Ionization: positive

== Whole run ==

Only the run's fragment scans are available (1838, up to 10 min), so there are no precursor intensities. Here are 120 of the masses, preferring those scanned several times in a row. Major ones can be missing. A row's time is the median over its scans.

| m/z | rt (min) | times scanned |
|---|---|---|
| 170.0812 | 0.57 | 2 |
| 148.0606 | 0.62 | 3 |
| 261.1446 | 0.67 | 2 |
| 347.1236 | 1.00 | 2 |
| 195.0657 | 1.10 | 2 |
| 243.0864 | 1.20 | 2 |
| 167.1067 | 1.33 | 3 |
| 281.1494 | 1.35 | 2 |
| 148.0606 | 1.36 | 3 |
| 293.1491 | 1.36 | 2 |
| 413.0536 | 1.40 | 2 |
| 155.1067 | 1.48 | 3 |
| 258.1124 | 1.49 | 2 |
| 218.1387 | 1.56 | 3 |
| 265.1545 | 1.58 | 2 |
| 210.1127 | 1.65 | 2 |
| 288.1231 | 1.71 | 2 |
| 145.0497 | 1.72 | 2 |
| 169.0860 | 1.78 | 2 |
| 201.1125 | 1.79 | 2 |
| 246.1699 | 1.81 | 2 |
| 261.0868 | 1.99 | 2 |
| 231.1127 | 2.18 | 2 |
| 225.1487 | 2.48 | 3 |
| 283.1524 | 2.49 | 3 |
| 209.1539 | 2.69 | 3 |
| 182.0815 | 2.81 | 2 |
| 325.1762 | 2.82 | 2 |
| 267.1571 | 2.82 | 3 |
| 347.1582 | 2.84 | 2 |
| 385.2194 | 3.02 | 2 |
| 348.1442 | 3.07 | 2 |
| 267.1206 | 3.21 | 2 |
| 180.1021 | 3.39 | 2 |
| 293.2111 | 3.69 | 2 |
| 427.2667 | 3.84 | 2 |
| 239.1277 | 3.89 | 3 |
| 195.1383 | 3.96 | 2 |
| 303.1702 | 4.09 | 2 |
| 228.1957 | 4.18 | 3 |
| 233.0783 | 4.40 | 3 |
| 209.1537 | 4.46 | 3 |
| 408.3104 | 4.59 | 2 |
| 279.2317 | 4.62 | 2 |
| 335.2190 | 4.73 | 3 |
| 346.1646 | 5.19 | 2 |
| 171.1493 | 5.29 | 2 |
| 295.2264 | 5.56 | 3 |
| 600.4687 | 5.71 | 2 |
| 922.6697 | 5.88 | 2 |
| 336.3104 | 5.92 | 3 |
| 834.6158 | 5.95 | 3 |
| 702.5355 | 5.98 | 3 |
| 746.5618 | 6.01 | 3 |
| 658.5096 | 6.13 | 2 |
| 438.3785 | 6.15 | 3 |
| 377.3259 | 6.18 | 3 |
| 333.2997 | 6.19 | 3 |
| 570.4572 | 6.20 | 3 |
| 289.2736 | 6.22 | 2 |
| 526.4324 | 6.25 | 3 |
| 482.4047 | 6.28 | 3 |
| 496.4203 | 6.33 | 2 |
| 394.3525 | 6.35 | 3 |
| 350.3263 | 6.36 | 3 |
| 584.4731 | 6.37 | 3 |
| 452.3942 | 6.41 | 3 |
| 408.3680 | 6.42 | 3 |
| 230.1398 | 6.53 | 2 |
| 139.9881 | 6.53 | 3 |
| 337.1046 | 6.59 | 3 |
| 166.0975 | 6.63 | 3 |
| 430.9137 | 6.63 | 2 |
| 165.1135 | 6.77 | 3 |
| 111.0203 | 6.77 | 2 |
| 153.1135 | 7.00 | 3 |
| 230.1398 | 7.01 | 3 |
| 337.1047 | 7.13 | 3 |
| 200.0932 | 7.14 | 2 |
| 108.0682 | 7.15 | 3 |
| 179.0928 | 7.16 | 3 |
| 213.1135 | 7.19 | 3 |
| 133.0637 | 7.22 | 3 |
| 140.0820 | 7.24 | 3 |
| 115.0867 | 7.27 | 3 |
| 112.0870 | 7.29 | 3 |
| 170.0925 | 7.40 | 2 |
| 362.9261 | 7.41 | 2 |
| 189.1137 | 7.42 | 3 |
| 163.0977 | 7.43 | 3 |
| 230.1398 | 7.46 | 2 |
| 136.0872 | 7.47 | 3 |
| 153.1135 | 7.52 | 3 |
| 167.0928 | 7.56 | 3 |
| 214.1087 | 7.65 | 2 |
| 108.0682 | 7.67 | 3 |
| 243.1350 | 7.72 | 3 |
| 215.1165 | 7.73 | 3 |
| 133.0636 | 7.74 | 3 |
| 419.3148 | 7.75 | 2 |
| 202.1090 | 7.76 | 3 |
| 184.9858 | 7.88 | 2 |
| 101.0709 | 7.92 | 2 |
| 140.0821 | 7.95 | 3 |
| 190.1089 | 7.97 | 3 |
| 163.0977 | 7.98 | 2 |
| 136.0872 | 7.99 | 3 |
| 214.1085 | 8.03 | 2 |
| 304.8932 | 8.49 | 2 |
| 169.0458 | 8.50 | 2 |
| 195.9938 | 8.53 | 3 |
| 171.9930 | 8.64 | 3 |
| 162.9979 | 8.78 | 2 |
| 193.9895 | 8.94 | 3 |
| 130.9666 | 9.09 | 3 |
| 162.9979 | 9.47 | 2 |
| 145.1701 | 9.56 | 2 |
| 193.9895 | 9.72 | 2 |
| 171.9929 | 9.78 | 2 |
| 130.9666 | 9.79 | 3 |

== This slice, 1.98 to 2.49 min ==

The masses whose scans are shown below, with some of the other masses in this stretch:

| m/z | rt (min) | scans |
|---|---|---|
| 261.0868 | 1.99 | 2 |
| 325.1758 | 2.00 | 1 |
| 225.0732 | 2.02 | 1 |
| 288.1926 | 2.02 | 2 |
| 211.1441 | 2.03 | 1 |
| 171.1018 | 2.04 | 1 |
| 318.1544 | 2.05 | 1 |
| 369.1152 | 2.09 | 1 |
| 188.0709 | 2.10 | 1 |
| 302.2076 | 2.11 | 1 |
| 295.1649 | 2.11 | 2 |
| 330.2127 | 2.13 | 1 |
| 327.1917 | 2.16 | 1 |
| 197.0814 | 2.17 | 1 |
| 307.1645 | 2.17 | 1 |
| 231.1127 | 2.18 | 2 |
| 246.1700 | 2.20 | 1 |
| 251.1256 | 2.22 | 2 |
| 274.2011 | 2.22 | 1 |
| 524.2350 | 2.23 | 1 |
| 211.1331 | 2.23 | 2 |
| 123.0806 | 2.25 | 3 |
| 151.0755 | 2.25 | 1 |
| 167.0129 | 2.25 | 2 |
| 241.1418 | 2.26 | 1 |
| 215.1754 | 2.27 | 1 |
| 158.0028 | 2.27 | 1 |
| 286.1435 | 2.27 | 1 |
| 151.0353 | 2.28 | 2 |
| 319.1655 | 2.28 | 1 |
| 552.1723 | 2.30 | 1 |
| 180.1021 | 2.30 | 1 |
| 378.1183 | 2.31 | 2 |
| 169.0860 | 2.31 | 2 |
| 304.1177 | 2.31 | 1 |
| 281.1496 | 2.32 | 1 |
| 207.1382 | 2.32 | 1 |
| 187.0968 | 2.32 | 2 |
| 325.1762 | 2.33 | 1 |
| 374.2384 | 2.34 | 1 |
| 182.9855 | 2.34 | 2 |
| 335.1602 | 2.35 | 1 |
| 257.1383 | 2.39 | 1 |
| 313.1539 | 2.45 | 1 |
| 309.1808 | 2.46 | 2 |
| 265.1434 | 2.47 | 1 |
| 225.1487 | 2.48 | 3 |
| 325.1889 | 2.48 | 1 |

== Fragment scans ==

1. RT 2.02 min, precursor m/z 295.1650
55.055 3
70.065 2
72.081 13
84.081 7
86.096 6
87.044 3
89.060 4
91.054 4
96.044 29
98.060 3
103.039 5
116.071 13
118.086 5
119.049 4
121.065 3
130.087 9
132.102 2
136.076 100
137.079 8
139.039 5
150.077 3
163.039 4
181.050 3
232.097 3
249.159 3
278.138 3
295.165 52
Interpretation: Tentative: H-Tyr-Leu-OH (C15H22N2O4, [M+H]+), CC(C)CC(NC(=O)C(N)Cc1ccc(O)cc1)C(=O)O, or a close isomer. Ambiguous: H-Tyr-Ile-OH (CCC(C)C(NC(=O)C(N)Cc1ccc(O)cc1)C(=O)O) fits too. Belongs to Organic acids and derivatives > Carboxylic acids and derivatives.
Peak formulas, by exact mass: 295.165 = precursor; 278.138 = C15H20NO4+ (NH3 lost); 249.159 = C14H21N2O2+ (CH2O2 lost); 136.076 = C8H10NO+; 132.102 = C6H14NO2+; 130.087 = C6H12NO2+; 121.065 = C8H9O+; 119.049 = C8H7O+; 91.054 = C7H7+; 86.096 = C5H12N+

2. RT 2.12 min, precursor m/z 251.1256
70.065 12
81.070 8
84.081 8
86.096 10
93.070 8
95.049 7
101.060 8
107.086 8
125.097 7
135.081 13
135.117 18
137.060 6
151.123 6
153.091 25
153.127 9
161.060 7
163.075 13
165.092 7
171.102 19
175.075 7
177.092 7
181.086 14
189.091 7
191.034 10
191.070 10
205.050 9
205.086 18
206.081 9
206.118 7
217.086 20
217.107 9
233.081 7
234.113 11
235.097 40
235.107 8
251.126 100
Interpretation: By mass alone: 153.127 C10H17O+, 135.117 C10H15+, 125.097 C8H13O+, 107.086 C8H11+, 101.060 C5H9O2+, 95.049 C6H7O+, 93.070 C7H9+, 86.096 C5H12N+, 84.081 C5H10N+, 81.070 C6H9+, 70.065 C4H8N+. Commonly read as 86.096 (leucine or isoleucine immonium), 84.081 (lysine or pipecolate immonium), 70.065 (proline immonium), though other structures fit. Formula: undetermined. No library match.

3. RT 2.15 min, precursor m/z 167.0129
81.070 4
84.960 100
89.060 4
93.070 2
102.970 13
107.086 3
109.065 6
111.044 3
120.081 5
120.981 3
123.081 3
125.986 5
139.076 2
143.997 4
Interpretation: Reads as inorganic or metal-containing ion.

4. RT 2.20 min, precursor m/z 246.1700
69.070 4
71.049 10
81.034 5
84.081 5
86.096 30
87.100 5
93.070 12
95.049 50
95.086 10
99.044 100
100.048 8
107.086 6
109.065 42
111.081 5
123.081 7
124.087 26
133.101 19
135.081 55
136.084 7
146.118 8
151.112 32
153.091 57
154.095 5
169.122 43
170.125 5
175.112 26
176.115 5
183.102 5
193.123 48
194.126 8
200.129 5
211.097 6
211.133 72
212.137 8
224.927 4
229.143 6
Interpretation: Ion formula C12H24NO4+; adduct and structure open.
Peak formulas, by exact mass: 229.143 = C12H21O4+ (NH3 lost); 211.133 = C12H19O3+ (H2O + NH3 lost); 200.129 = C10H18NO3+ (C2H6O lost); 193.123 = C12H17O2+ (2 H2O + NH3 lost); 183.102 = C10H15O3+; 175.112 = C12H15O+; 169.122 = C10H17O2+ (C2H7NO2 lost); 153.091 = C9H13O2+; 151.112 = C10H15O+; 135.081 = C9H11O+; 133.101 = C10H13+; 123.081 = C8H11O+; 111.081 = C7H11O+; 109.065 = C7H9O+; 107.086 = C8H11+; 99.044 = C5H7O2+; 95.086 = C7H11+; 95.049 = C6H7O+; 93.070 = C7H9+; 81.034 = C5H5O+; 71.049 = C4H7O+; 69.070 = C5H9+

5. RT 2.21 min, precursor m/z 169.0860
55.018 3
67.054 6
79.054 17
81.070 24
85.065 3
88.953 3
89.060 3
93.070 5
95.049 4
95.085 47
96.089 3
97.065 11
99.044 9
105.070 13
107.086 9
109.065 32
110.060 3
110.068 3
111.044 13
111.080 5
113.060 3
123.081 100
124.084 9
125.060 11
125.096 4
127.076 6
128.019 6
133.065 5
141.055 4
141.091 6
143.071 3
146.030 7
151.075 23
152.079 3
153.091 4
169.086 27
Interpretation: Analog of Terrein (CCCC1CC(=O)C(=O)C1=O); mass difference +14.0157, +CH2. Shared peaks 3, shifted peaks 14. Ion C9H13O3+, neutral C9H12O3. Treat the relationship as a lead only.
Peak formulas, by exact mass: 169.086 = precursor; 151.075 = C9H11O2+ (H2O lost); 141.091 = C8H13O2+ (CO lost); 133.065 = C9H9O+ (2 H2O lost); 127.076 = C7H11O2+ (C2H2O lost); 125.060 = C7H9O2+ (C2H4O lost); 123.081 = C8H11O+ (CH2O2 lost); 111.080 = C7H11O+ (C2H2O2 lost); 111.044 = C6H7O2+ (C3H6O lost); 109.065 = C7H9O+ (C2H4O2 lost); 107.086 = C8H11+ (CH2O3 lost); 105.070 = C8H9+ (CH2O2 + H2O lost); 99.044 = C5H7O2+ (C4H6O lost); 97.065 = C6H9O+ (C3H4O2 lost); 95.085 = C7H11+ (C2H2O3 lost); 95.049 = C6H7O+ (C3H6O2 lost); 93.070 = C7H9+ (C2H4O3 lost); 85.065 = C5H9O+ (C4H4O2 lost); 81.070 = C6H9+ (C3H4O3 lost); 79.054 = C6H7+ (C3H6O3 lost); 67.054 = C5H7+; 55.018 = C3H3O+

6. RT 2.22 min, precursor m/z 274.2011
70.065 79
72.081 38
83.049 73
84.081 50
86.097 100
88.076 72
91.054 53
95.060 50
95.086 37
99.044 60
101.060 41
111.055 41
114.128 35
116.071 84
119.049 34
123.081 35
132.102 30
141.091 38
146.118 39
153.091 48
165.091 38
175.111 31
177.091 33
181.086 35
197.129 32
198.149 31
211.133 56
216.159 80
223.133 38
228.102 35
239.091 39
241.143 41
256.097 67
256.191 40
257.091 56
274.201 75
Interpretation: Best ion formula, uncertain: C14H28NO4+.
Peak formulas, by exact mass: 274.201 = precursor; 256.191 = C14H26NO3+ (H2O lost); 216.159 = C11H22NO3+ (C3H6O lost); 211.133 = C12H19O3+; 198.149 = C11H20NO2+ (C3H8O2 lost); 175.111 = C12H15O+; 146.118 = C7H16NO2+; 141.091 = C8H13O2+; 132.102 = C6H14NO2+; 123.081 = C8H11O+; 119.049 = C8H7O+; 116.071 = C5H10NO2+; 114.128 = C7H16N+; 101.060 = C5H9O2+; 99.044 = C5H7O2+; 95.086 = C7H11+; 91.054 = C7H7+; 88.076 = C4H10NO+; 86.097 = C5H12N+; 84.081 = C5H10N+; 83.049 = C5H7O+; 72.081 = C4H10N+; 70.065 = C4H8N+

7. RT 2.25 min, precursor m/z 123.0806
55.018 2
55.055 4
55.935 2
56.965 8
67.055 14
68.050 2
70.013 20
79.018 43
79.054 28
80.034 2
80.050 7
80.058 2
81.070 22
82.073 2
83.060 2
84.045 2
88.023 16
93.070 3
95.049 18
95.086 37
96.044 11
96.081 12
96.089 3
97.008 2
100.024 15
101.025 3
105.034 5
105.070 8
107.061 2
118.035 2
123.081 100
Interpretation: C8H11O+; most likely C8H10O as [M+H]+. No structure assigned.
Peak formulas, by exact mass: 123.081 = precursor; 105.070 = C8H9+ (H2O lost); 95.086 = C7H11+ (CO lost); 95.049 = C6H7O+ (C2H4 lost); 93.070 = C7H9+ (CH2O lost); 81.070 = C6H9+ (C2H2O lost); 79.054 = C6H7+ (C2H4O lost); 79.018 = C5H3O+ (C3H8 lost); 67.055 = C5H7+ (C3H4O lost); 55.055 = C4H7+ (C4H4O lost); 55.018 = C3H3O+ (C5H8 lost)

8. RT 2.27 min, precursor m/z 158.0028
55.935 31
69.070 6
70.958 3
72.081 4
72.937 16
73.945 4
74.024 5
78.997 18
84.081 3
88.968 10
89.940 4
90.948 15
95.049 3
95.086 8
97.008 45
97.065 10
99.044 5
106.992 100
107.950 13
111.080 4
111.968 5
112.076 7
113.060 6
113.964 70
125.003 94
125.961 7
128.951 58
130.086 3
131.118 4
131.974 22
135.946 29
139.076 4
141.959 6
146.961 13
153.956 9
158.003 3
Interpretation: Reads as inorganic or metal-containing ion.

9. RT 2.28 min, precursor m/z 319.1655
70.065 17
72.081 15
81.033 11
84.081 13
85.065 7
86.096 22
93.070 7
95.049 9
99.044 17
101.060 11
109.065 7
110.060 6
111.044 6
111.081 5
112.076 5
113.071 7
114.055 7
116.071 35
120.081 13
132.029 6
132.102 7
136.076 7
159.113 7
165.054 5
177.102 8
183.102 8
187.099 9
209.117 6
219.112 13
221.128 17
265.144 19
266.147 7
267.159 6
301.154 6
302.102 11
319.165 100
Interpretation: Best ion formula, uncertain: C17H23N2O4+.
Peak formulas, by exact mass: 319.165 = precursor; 301.154 = C17H21N2O3+ (H2O lost); 265.144 = C15H21O4+ (C2H2N2 lost); 221.128 = C12H17N2O2+ (C5H6O2 lost); 219.112 = C12H15N2O2+; 209.117 = C12H17O3+; 187.099 = C12H13NO+•; 183.102 = C10H15O3+; 177.102 = C10H13N2O+; 165.054 = C9H9O3+; 159.113 = C7H15N2O2+; 136.076 = C8H10NO+; 132.102 = C6H14NO2+; 132.029 = C4H6NO4+; 120.081 = C8H10N+; 116.071 = C5H10NO2+; 114.055 = C5H8NO2+; 113.071 = C5H9N2O+; 112.076 = C6H10NO+; 111.081 = C7H11O+; 111.044 = C6H7O2+; 110.060 = C6H8NO+; 109.065 = C7H9O+; 101.060 = C5H9O2+; 99.044 = C5H7O2+; 95.049 = C6H7O+; 93.070 = C7H9+; 86.096 = C5H12N+; 85.065 = C5H9O+; 84.081 = C5H10N+; 81.033 = C5H5O+; 72.081 = C4H10N+; 70.065 = C4H8N+

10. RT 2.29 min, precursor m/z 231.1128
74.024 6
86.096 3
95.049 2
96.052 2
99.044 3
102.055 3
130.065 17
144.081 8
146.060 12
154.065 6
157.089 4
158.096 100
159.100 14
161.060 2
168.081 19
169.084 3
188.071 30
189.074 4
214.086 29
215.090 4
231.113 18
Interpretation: C13H14N2O2, seen as [M+H]+. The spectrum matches Tetrahydroharman-3-carboxylic acid, CC1NC(C(=O)O)Cc2c1[nH]c1ccccc21 (MSI level 2). Belongs to Alkaloids and derivatives / Harmala alkaloids.
Peak formulas, by exact mass: 231.113 = precursor; 214.086 = C13H12NO2+ (NH3 lost); 188.071 = C11H10NO2+ (C2H5N lost); 168.081 = C12H10N+ (CH5NO2 lost); 158.096 = C11H12N+ (C2H3NO2 lost); 154.065 = C11H8N+ (C2H7NO2 lost); 146.060 = C9H8NO+ (C4H7NO lost); 144.081 = C10H10N+ (C3H5NO2 lost); 130.065 = C9H8N+ indolylmethyl (quinolinium); 102.055 = C4H8NO2+; 74.024 = C2H4NO2+

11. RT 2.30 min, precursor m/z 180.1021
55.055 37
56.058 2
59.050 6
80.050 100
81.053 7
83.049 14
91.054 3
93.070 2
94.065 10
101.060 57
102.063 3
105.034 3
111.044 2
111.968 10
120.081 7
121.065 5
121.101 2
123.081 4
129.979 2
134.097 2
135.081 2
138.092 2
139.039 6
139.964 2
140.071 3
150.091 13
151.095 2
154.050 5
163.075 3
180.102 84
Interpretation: Ion formula C10H14NO2+; adduct and structure open.
Candidates for C10H14NO2 [M]+, with the chance of each: carboxybutylpyridinium, O=C(O)CCCC[n+]1ccccc1: 17%; something else: 83%
Peak formulas, by exact mass: 180.102 = precursor; 150.091 = C9H12NO+ (CH2O lost); 123.081 = C8H11O+ (C2H3NO lost); 121.065 = C8H9O+ (C2H5NO lost); 120.081 = C8H10N+ (C2H4O2 lost); 101.060 = C5H9O2+ (C5H5N lost); 94.065 = C6H8N+ (C4H6O2 lost); 83.049 = C5H7O+ (C5H7NO lost); 80.050 = C5H6N+; 59.050 = C3H7O+; 55.055 = C4H7+

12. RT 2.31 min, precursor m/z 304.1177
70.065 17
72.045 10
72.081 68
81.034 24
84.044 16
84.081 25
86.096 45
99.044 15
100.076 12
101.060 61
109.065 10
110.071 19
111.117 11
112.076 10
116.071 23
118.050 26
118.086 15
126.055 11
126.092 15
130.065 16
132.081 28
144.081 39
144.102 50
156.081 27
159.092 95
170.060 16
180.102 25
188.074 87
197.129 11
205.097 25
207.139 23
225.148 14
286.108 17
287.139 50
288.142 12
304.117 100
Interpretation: Neutral losses: H2O to 286.108. By mass alone: 159.092 C10H11N2+, 156.081 C11H10N+, 144.102 C7H14NO2+, 144.081 C10H10N+, 132.081 C9H10N+, 130.065 C9H8N+, 126.092 C7H12NO+, 126.055 C6H8NO2+, 118.086 C5H12NO2+, 118.050 C4H8NO3+, 116.071 C5H10NO2+, 112.076 C6H10NO+, 110.071 C5H8N3+, 109.065 C7H9O+, 101.060 C5H9O2+, 100.076 C5H10NO+, 99.044 C5H7O2+, 86.096 C5H12N+, 84.081 C5H10N+, 84.044 C4H6NO+, 81.034 C5H5O+, 72.081 C4H10N+, 72.045 C3H6NO+, 70.065 C4H8N+. Commonly read as 159.092 (tryptophan immonium), 130.065 (indole methylene), 110.071 (histidine immonium), though other structures fit. Formula: undetermined. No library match.

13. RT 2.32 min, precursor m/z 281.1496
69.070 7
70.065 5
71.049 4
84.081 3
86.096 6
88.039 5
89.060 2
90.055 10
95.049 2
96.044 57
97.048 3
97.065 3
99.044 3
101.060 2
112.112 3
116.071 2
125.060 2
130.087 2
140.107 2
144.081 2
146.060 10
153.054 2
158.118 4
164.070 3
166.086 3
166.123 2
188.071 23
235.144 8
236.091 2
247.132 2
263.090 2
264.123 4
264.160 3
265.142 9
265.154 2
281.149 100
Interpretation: C14H21N2O4+; most likely C14H20N2O4 as [M+H]+. No structure assigned.
Candidates for C14H20N2O4 [M+H]+, with the chance of each: 3-methyl-2-(2-pyridin-3-yloxypropanoylamino)pentanoic acid, CCC(C)C(NC(=O)C(C)Oc1cccnc1)C(=O)O: 19%; something else: 81%
Peak formulas, by exact mass: 281.149 = precursor; 264.123 = C14H18NO4+ (NH3 lost); 235.144 = C13H19N2O2+ (CH2O2 lost); 188.071 = C11H10NO2+; 166.086 = C9H12NO2+; 164.070 = C9H10NO2+; 158.118 = C8H16NO2+; 146.060 = C9H8NO+; 112.112 = C7H14N+; 99.044 = C5H7O2+; 97.065 = C6H9O+; 96.044 = C5H6NO+; 90.055 = C3H8NO2+; 88.039 = C3H6NO2+; 86.096 = C5H12N+; 84.081 = C5H10N+; 71.049 = C4H7O+; 70.065 = C4H8N+; 69.070 = C5H9+

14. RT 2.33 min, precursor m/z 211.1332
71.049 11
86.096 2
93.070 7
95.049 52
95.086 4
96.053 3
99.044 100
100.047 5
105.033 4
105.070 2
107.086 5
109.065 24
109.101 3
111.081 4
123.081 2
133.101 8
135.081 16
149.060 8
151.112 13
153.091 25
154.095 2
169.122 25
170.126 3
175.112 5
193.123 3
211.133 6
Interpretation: Ion formula C12H19O3+; adduct and structure open.
Peak formulas, by exact mass: 211.133 = precursor; 175.112 = C12H15O+ (2 H2O lost); 169.122 = C10H17O2+ (C2H2O lost); 153.091 = C9H13O2+ (C3H6O lost); 151.112 = C10H15O+ (C2H4O2 lost); 149.060 = C9H9O2+; 135.081 = C9H11O+ (C3H8O2 lost); 133.101 = C10H13+ (C2H6O3 lost); 109.065 = C7H9O+; 107.086 = C8H11+; 99.044 = C5H7O2+; 95.086 = C7H11+; 95.049 = C6H7O+; 93.070 = C7H9+; 71.049 = C4H7O+

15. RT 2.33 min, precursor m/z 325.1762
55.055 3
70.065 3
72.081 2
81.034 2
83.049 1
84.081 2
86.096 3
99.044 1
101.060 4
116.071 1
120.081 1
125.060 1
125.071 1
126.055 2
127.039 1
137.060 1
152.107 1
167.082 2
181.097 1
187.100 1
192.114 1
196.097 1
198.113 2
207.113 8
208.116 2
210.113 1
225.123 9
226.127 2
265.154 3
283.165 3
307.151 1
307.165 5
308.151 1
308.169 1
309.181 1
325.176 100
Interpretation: Best ion formula, uncertain: C16H25N2O5+.
Peak formulas, by exact mass: 325.176 = precursor; 307.165 = C16H23N2O4+ (H2O lost); 283.165 = C14H23N2O4+ (C2H2O lost); 265.154 = C14H21N2O3+ (C2H4O2 lost); 225.123 = C11H17N2O3+; 210.113 = C11H16NO3+; 207.113 = C11H15N2O2+; 198.113 = C10H16NO3+; 196.097 = C10H14NO3+; 181.097 = C9H13N2O2+; 167.082 = C8H11N2O2+; 152.107 = C9H14NO+; 137.060 = C8H9O2+; 127.039 = C6H7O3+; 126.055 = C6H8NO2+; 125.071 = C6H9N2O+; 125.060 = C7H9O2+; 120.081 = C8H10N+; 116.071 = C5H10NO2+; 101.060 = C5H9O2+; 99.044 = C5H7O2+; 86.096 = C5H12N+; 84.081 = C5H10N+; 83.049 = C5H7O+; 81.034 = C5H5O+; 72.081 = C4H10N+; 70.065 = C4H8N+; 55.055 = C4H7+

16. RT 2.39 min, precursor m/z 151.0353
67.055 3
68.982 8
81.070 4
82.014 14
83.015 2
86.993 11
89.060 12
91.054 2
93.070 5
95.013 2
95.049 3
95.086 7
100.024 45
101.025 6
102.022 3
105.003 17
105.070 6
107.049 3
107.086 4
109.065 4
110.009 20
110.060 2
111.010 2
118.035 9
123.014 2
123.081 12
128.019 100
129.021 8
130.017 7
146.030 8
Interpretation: Likely magnesium adduct ion: MgC5H7N2O2+.

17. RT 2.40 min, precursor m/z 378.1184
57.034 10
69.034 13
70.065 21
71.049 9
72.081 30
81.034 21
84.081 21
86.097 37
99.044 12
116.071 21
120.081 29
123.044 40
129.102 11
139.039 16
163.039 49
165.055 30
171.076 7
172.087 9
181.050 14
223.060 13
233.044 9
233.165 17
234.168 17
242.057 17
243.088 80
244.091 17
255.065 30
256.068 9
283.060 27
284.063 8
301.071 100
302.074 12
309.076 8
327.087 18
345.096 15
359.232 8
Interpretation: Ion formula C18H20NO8+; adduct and structure open.
Peak formulas, by exact mass: 301.071 = C16H13O6+ (C2H7NO2 lost); 283.060 = C16H11O5+; 255.065 = C15H11O4+; 243.088 = C11H15O6+; 242.057 = C14H10O4+•; 233.044 = C12H9O5+; 223.060 = C11H11O5+; 181.050 = C9H9O4+; 165.055 = C9H9O3+; 163.039 = C9H7O3+; 139.039 = C7H7O3+; 123.044 = C7H7O2+; 99.044 = C5H7O2+; 81.034 = C5H5O+; 71.049 = C4H7O+; 69.034 = C4H5O+; 57.034 = C3H5O+

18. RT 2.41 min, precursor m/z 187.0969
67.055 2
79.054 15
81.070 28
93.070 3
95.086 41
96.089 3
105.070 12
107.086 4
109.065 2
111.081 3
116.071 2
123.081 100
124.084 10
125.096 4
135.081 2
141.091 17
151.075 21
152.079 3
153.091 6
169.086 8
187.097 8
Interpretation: Ion formula C9H15O4+; adduct and structure open.
Peak formulas, by exact mass: 187.097 = precursor; 169.086 = C9H13O3+ (H2O lost); 151.075 = C9H11O2+ (2 H2O lost); 141.091 = C8H13O2+ (CH2O2 lost); 125.096 = C8H13O+ (CH2O3 lost); 123.081 = C8H11O+ (CH2O2 + H2O lost); 105.070 = C8H9+; 95.086 = C7H11+ (C2H4O4 lost); 81.070 = C6H9+; 79.054 = C6H7+

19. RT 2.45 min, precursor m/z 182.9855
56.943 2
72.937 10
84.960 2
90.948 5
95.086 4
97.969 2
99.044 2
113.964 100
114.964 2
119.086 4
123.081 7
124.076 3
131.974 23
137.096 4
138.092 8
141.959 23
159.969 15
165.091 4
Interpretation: Reads as inorganic or metal-containing ion.

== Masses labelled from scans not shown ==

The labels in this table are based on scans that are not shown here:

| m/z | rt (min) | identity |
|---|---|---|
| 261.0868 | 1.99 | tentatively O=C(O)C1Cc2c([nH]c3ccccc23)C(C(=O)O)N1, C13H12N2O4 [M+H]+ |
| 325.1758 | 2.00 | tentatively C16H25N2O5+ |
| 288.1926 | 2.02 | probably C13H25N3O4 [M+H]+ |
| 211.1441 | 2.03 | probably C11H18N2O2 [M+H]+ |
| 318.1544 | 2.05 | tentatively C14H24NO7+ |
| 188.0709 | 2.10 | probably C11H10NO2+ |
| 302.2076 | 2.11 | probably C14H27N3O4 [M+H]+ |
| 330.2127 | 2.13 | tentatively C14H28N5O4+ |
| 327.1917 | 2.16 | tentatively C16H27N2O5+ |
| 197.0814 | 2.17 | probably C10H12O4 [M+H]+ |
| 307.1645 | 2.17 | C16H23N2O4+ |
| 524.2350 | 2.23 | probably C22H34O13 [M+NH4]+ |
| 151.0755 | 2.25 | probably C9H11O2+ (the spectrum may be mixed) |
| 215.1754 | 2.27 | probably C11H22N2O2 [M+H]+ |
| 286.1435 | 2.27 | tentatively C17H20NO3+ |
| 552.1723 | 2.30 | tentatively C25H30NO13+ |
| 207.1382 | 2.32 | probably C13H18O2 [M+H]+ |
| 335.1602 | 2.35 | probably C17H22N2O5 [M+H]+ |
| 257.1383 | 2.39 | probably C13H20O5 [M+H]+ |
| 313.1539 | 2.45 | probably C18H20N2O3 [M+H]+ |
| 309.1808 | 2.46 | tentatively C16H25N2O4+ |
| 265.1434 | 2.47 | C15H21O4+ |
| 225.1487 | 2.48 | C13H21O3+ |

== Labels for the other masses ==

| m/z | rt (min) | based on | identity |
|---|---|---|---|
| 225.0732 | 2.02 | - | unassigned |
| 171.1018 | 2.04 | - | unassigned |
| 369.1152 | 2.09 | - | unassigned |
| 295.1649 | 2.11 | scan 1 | tentatively H-Tyr-Leu-OH or an isomer, C15H22N2O4 [M+H]+ |
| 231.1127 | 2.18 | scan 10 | putatively Tetrahydroharman-3-carboxylic acid, C13H14N2O2 [M+H]+ |
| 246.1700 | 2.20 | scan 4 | C12H24NO4+ |
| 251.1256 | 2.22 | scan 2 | unassigned |
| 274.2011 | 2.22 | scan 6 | tentatively C14H28NO4+ |
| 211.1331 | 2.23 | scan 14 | C12H19O3+ |
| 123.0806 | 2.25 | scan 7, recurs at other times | probably C8H10O [M+H]+ (perhaps background, or a peak's tail) |
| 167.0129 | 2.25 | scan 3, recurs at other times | probably an inorganic or metal-containing ion (perhaps background, or a peak's tail) |
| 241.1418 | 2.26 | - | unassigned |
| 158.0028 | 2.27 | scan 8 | probably an inorganic or metal-containing ion |
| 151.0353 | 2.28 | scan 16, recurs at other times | probably a magnesium adduct ion (perhaps background, or a peak's tail) |
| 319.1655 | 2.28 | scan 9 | tentatively C17H23N2O4+ |
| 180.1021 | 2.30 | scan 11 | C10H14NO2+ |
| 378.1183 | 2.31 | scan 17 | C18H20NO8+ |
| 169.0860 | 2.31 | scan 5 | C9H13O3+ |
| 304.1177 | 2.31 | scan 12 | unassigned |
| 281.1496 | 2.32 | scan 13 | probably C14H20N2O4 [M+H]+ |
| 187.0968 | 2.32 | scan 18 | C9H15O4+ |
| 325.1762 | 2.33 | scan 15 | tentatively C16H25N2O5+ |
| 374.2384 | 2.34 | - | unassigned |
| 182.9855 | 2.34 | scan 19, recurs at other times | probably an inorganic or metal-containing ion (perhaps background, or a peak's tail) |
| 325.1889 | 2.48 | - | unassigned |